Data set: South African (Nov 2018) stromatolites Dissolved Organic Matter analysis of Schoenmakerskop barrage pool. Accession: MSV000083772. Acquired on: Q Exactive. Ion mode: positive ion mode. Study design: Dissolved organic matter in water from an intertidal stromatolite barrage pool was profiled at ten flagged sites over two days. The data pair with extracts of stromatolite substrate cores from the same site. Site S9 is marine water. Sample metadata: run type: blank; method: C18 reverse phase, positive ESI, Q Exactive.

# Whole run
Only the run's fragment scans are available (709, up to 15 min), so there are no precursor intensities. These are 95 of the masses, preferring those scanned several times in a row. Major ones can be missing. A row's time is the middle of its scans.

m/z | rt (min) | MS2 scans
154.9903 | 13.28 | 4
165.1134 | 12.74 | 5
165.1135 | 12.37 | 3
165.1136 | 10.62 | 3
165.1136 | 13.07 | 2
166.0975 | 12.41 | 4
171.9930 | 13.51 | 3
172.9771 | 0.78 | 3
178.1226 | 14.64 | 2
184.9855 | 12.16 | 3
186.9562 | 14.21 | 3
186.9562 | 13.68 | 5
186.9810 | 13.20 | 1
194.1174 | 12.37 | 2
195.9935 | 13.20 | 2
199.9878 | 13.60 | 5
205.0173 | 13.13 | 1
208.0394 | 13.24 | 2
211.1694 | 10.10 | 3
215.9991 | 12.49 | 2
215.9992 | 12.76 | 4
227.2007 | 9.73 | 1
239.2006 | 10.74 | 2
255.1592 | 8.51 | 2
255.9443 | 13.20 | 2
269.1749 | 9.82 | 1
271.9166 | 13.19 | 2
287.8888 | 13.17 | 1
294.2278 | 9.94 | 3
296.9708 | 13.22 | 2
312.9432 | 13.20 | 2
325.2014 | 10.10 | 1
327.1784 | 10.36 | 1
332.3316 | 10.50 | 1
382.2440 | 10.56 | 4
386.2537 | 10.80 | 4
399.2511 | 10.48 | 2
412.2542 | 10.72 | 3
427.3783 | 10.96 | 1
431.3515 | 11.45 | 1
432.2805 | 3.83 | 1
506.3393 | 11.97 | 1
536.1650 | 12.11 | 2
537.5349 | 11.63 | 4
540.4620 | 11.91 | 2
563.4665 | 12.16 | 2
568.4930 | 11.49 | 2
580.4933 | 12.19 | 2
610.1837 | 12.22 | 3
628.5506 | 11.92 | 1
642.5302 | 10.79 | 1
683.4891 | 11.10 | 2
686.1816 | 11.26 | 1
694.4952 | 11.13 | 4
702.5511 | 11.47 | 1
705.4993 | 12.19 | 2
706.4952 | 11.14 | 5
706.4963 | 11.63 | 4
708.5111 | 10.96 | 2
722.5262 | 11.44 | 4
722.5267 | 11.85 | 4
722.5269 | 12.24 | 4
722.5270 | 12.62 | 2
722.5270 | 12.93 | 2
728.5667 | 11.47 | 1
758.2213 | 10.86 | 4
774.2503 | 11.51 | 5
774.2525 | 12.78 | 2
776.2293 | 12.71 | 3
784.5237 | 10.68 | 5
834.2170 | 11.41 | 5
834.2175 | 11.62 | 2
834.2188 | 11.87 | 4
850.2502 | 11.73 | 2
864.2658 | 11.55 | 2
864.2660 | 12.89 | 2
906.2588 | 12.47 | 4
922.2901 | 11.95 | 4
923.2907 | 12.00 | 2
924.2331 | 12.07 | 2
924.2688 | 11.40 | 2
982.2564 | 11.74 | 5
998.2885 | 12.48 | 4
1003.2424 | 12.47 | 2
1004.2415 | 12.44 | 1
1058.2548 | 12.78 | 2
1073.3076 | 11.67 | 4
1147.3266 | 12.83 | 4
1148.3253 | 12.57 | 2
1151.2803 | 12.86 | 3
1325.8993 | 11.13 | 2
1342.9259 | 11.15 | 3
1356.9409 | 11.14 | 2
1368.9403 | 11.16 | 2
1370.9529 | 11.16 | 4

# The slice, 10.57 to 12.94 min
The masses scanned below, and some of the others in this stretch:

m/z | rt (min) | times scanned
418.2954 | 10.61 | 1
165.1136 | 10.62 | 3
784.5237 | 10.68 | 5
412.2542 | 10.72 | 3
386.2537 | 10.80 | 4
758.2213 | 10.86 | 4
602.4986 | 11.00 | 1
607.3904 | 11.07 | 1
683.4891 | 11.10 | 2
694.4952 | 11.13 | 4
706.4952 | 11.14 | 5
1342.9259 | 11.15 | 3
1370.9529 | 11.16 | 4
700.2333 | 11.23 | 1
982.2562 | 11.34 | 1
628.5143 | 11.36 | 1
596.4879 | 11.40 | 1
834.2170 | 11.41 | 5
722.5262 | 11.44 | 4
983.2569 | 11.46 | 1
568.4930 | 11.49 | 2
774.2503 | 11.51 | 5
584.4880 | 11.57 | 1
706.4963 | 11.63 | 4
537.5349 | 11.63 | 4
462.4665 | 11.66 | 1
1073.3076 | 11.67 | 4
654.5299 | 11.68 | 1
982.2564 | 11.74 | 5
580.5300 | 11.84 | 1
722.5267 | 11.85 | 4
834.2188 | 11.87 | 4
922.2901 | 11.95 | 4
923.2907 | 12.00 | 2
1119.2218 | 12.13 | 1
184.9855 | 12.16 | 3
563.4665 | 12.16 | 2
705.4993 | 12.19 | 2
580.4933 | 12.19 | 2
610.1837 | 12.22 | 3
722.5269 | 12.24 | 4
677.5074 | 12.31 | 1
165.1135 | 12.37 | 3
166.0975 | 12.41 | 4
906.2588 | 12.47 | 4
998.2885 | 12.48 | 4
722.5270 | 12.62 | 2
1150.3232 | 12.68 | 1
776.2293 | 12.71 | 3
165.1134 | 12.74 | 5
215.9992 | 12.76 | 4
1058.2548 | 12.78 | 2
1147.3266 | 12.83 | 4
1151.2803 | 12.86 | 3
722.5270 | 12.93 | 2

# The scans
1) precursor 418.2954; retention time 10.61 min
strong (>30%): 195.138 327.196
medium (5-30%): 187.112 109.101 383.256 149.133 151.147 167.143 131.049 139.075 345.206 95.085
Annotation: Likely formula C25H36O4 ([M+NH4]+, ion C25H40NO4+). Confidence 0.92.
Peak assignments:
  345.206 = C21H29O4+ (loss of C4H11N)
  195.138 = C12H19O2+
  187.112 = C13H15O+
  167.143 = C11H19O+
  151.147 = C11H19+
  149.133 = C11H17+
  139.075 = C8H11O2+
  131.049 = C9H7O+
  109.101 = C8H13+
  95.085 = C7H11+

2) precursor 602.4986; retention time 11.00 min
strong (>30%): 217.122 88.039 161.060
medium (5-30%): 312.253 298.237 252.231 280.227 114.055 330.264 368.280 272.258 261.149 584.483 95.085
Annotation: Ion formula probably C34H68NO7+. Confidence 0.87.
Peak assignments:
  330.264 = C18H36NO4+
  312.253 = C18H34NO3+
  298.237 = C17H32NO3+
  280.227 = C17H30NO2+
  272.258 = C16H34NO2+
  261.149 = C16H21O3+
  217.122 = C14H17O2+
  161.060 = C10H9O2+
  95.085 = C7H11+

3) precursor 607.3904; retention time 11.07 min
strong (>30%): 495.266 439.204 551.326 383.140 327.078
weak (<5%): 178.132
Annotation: Likely formula C38H55O4P ([M+H]+, ion C38H56O4P+). Confidence 0.96.
Peak assignments:
  551.326 = C34H48O4P+ (loss of C4H8)
  495.266 = C30H40O4P+ (loss of C8H16)
  439.204 = C26H32O4P+ (loss of C12H24)
  383.140 = C22H24O4P+
  327.078 = C18H16O4P+
Chance of each structure for C38H55O4P [M+H]+:
  CC(C)(C)c1ccc(OP(=O)(Oc2ccc(C(C)(C)C)cc2C(C)(C)C)Oc2ccc(C(C)(C)C)cc2C(C)(C)C)cc1 (in silico) 15%
  (2-tert-butylphenyl) bis(2,4-ditert-butylphenyl) phosphate, CC(C)(C)c1ccc(OP(=O)(Oc2ccccc2C(C)(C)C)Oc2ccc(C(C)(C)C)cc2C(C)(C)C)c(C(C)(C)C)c1 14%
  other 71%

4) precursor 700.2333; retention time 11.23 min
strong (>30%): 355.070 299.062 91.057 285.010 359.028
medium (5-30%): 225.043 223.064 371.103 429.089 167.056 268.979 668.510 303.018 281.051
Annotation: Reads as siloxane background ion. Confidence 0.95.

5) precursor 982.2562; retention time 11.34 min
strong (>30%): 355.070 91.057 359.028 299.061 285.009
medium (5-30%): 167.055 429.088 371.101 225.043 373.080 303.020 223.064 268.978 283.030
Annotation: Reads as siloxane background ion. Confidence 0.95.

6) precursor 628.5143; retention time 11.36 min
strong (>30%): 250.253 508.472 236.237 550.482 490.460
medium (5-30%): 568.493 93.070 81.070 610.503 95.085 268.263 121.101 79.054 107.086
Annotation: Likely formula C36H69NO7 ([M+H]+, ion C36H70NO7+). Confidence 0.99.
Peak assignments:
  610.503 = C36H68NO6+ (loss of H2O)
  568.493 = C34H66NO5+ (loss of C2H4O2)
  550.482 = C34H64NO4+ (loss of C2H6O3)
  508.472 = C32H62NO3+ (loss of C4H8O4)
  490.460 = C32H60NO2+ (loss of C4H10O5)
  268.263 = C17H34NO+
  250.253 = C17H32N+
  236.237 = C16H30N+
  121.101 = C9H13+
  107.086 = C8H11+
  95.085 = C7H11+
  93.070 = C7H9+
  81.070 = C6H9+
  79.054 = C6H7+

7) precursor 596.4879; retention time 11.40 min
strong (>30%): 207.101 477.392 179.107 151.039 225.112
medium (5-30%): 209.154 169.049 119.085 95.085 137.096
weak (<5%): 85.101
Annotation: Likely formula C35H62O6 ([M+NH4]+, ion C35H66NO6+). Confidence 0.93.
Peak assignments:
  477.392 = C30H53O4+ (loss of C5H13NO2)
  225.112 = C12H17O4+
  209.154 = C13H21O2+
  207.101 = C12H15O3+
  179.107 = C11H15O2+
  169.049 = C8H9O4+
  151.039 = C8H7O3+
  137.096 = C9H13O+
  119.085 = C9H11+
  95.085 = C7H11+
  85.101 = C6H13+

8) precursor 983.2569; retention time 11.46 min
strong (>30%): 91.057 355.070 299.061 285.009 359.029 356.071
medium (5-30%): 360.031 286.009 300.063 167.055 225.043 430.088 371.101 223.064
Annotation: Reads as siloxane background ion. Confidence 0.95.

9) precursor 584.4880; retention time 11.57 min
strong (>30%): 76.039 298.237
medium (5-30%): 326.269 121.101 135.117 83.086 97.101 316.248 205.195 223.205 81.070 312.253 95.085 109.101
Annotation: Ion formula C34H66NO6+; adduct and structure open. Confidence 0.97. Likely class: Carboxylic acids and derivatives.
Peak assignments:
  326.269 = C19H36NO3+
  316.248 = C17H34NO4+
  312.253 = C18H34NO3+
  298.237 = C17H32NO3+
  223.205 = C15H27O+
  205.195 = C15H25+
  135.117 = C10H15+
  121.101 = C9H13+
  109.101 = C8H13+
  97.101 = C7H13+
  95.085 = C7H11+
  83.086 = C6H11+
  81.070 = C6H9+
  76.039 = C2H6NO2+

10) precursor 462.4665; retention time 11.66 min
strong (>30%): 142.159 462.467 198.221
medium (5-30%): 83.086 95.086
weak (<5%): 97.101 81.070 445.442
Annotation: Ion formula C31H60NO+; adduct and structure open. Confidence 0.95.
Peak assignments:
  462.467 = C31H60NO+ (precursor)
  445.442 = C31H57O+ (loss of NH3)
  198.221 = C13H28N+
  142.159 = C9H20N+
  97.101 = C7H13+
  95.086 = C7H11+
  83.086 = C6H11+
  81.070 = C6H9+

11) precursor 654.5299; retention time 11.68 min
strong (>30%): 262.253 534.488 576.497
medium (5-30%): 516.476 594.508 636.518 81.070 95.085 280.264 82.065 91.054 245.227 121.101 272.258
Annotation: Likely formula C38H71NO7 ([M+H]+, ion C38H72NO7+). Confidence 0.99.
Peak assignments:
  636.518 = C38H70NO6+ (loss of H2O)
  594.508 = C36H68NO5+ (loss of C2H4O2)
  576.497 = C36H66NO4+ (loss of C2H6O3)
  534.488 = C34H64NO3+ (loss of C4H8O4)
  516.476 = C34H62NO2+ (loss of C4H10O5)
  280.264 = C18H34NO+
  272.258 = C16H34NO2+
  262.253 = C18H32N+
  245.227 = C18H29+
  121.101 = C9H13+
  95.085 = C7H11+
  91.054 = C7H7+
  82.065 = C5H8N+
  81.070 = C6H9+

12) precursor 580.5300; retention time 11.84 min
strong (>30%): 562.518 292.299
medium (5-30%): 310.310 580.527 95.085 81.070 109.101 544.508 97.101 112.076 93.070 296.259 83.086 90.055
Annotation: A weak lead: Cer 36:2;O3, C36H69NO4, [M+H]+. Confidence 0.65.
Peak assignments:
  580.527 = C36H70NO4+ (precursor)
  562.518 = C36H68NO3+ (loss of H2O)
  544.508 = C36H66NO2+ (loss of 2 H2O)
  310.310 = C20H40NO+
  296.259 = C18H34NO2+
  292.299 = C20H38N+
  112.076 = C6H10NO+
  109.101 = C8H13+
  97.101 = C7H13+
  95.085 = C7H11+
  93.070 = C7H9+
  90.055 = C3H8NO2+
  83.086 = C6H11+
  81.070 = C6H9+

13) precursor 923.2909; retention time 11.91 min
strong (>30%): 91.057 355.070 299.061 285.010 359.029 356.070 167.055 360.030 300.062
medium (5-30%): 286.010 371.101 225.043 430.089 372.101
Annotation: Reads as siloxane background ion. Confidence 0.95.

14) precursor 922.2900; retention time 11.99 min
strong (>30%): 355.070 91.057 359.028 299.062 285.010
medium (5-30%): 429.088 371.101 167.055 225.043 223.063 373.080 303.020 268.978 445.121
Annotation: Reads as siloxane background ion. Confidence 0.95.

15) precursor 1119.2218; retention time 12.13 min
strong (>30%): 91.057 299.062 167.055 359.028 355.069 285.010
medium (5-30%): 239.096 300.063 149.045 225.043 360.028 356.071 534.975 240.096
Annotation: Reads as siloxane background ion. Confidence 0.95.

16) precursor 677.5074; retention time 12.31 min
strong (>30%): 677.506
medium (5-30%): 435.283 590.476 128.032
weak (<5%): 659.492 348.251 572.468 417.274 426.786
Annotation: Likely formula C37H70N2O7 ([M+Na]+, ion C37H70N2NaO7+). Confidence 0.96.
Peak assignments:
  677.506 = C37H70N2NaO7+ (precursor)
  572.468 = C36H62NO4+
  435.283 = C22H40N2NaO5+
  348.251 = C19H35NNaO3+
  128.032 = C3H7NNaO3+
Chance of each structure for C37H70N2O7 [M+Na]+:
  CC(C)CCCCCCCCCCCC(=O)OC(CCCCCCCCCCCC(C)C)CC(=O)NCC(=O)NC(CO)C(=O)O 48%
  NAGlySer 15:0/17:0, CCCCCCCCCCCCCCC(=O)OC(CCCCCCCC)CCCCCCCC(=O)NCC(=O)NC(CO)C(=O)O 7%
  CCCC(C)CCCCCCCCCC(CC(=O)NCC(=O)NC(CO)C(=O)O)OC(=O)CCCCCCCCCCCC(C)C 5%
  other 40%

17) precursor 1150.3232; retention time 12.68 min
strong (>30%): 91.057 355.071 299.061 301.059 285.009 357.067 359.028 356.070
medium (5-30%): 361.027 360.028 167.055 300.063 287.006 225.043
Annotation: Reads as siloxane background ion. Confidence 0.95.

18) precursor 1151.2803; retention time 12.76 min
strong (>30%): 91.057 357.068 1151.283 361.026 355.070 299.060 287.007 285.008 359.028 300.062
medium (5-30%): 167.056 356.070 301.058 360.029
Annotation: Unassigned.

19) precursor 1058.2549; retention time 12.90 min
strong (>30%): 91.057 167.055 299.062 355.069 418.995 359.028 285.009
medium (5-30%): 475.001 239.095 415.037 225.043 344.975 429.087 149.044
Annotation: Reads as siloxane background ion. Confidence 0.95.

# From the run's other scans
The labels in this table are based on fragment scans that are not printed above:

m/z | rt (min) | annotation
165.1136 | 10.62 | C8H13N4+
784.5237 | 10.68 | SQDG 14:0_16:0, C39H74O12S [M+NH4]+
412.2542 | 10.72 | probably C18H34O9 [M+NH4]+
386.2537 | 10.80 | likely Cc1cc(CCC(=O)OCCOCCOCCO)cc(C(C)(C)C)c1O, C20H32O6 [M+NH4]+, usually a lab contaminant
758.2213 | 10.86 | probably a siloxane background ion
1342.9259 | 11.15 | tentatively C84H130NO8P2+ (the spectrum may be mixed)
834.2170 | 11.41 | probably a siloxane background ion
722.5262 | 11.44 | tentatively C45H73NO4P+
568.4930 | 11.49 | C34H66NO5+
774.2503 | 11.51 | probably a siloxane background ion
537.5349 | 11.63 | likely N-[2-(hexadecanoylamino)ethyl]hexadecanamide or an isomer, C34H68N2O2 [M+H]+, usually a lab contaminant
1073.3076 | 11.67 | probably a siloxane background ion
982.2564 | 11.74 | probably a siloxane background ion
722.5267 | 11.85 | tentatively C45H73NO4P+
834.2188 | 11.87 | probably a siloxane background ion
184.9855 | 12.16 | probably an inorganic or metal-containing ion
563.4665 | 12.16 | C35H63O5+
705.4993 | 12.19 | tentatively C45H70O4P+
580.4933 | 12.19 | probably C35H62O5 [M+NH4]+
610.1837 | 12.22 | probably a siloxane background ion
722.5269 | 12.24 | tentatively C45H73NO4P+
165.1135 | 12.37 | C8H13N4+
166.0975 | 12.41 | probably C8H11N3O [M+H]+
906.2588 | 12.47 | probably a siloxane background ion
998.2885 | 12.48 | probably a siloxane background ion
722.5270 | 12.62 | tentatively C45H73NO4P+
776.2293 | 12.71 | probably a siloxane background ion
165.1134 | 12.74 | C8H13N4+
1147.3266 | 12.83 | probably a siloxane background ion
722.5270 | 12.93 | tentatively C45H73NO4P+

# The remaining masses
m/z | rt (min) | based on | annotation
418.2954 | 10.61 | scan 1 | probably C25H36O4 [M+NH4]+
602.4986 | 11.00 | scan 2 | tentatively C34H68NO7+
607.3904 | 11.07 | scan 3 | probably C38H55O4P [M+H]+
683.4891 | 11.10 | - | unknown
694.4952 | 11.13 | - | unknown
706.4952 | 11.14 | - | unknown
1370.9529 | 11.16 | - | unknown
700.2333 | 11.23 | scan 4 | probably a siloxane background ion
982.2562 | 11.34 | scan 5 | probably a siloxane background ion
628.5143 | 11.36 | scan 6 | probably C36H69NO7 [M+H]+
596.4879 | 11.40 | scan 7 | probably C35H62O6 [M+NH4]+
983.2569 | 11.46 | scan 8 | probably a siloxane background ion
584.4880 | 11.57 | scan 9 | C34H66NO6+
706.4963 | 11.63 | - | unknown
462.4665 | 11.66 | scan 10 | C31H60NO+
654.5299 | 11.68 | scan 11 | probably C38H71NO7 [M+H]+
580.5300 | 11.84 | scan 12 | tentatively Cer 36:2;O3, C36H69NO4 [M+H]+
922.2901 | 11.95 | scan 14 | probably a siloxane background ion
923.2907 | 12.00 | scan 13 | probably a siloxane background ion
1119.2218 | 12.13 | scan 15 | probably a siloxane background ion
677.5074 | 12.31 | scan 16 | probably C37H70N2O7 [M+Na]+
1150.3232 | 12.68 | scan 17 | probably a siloxane background ion
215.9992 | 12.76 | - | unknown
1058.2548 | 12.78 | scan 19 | probably a siloxane background ion
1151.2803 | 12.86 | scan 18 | unknown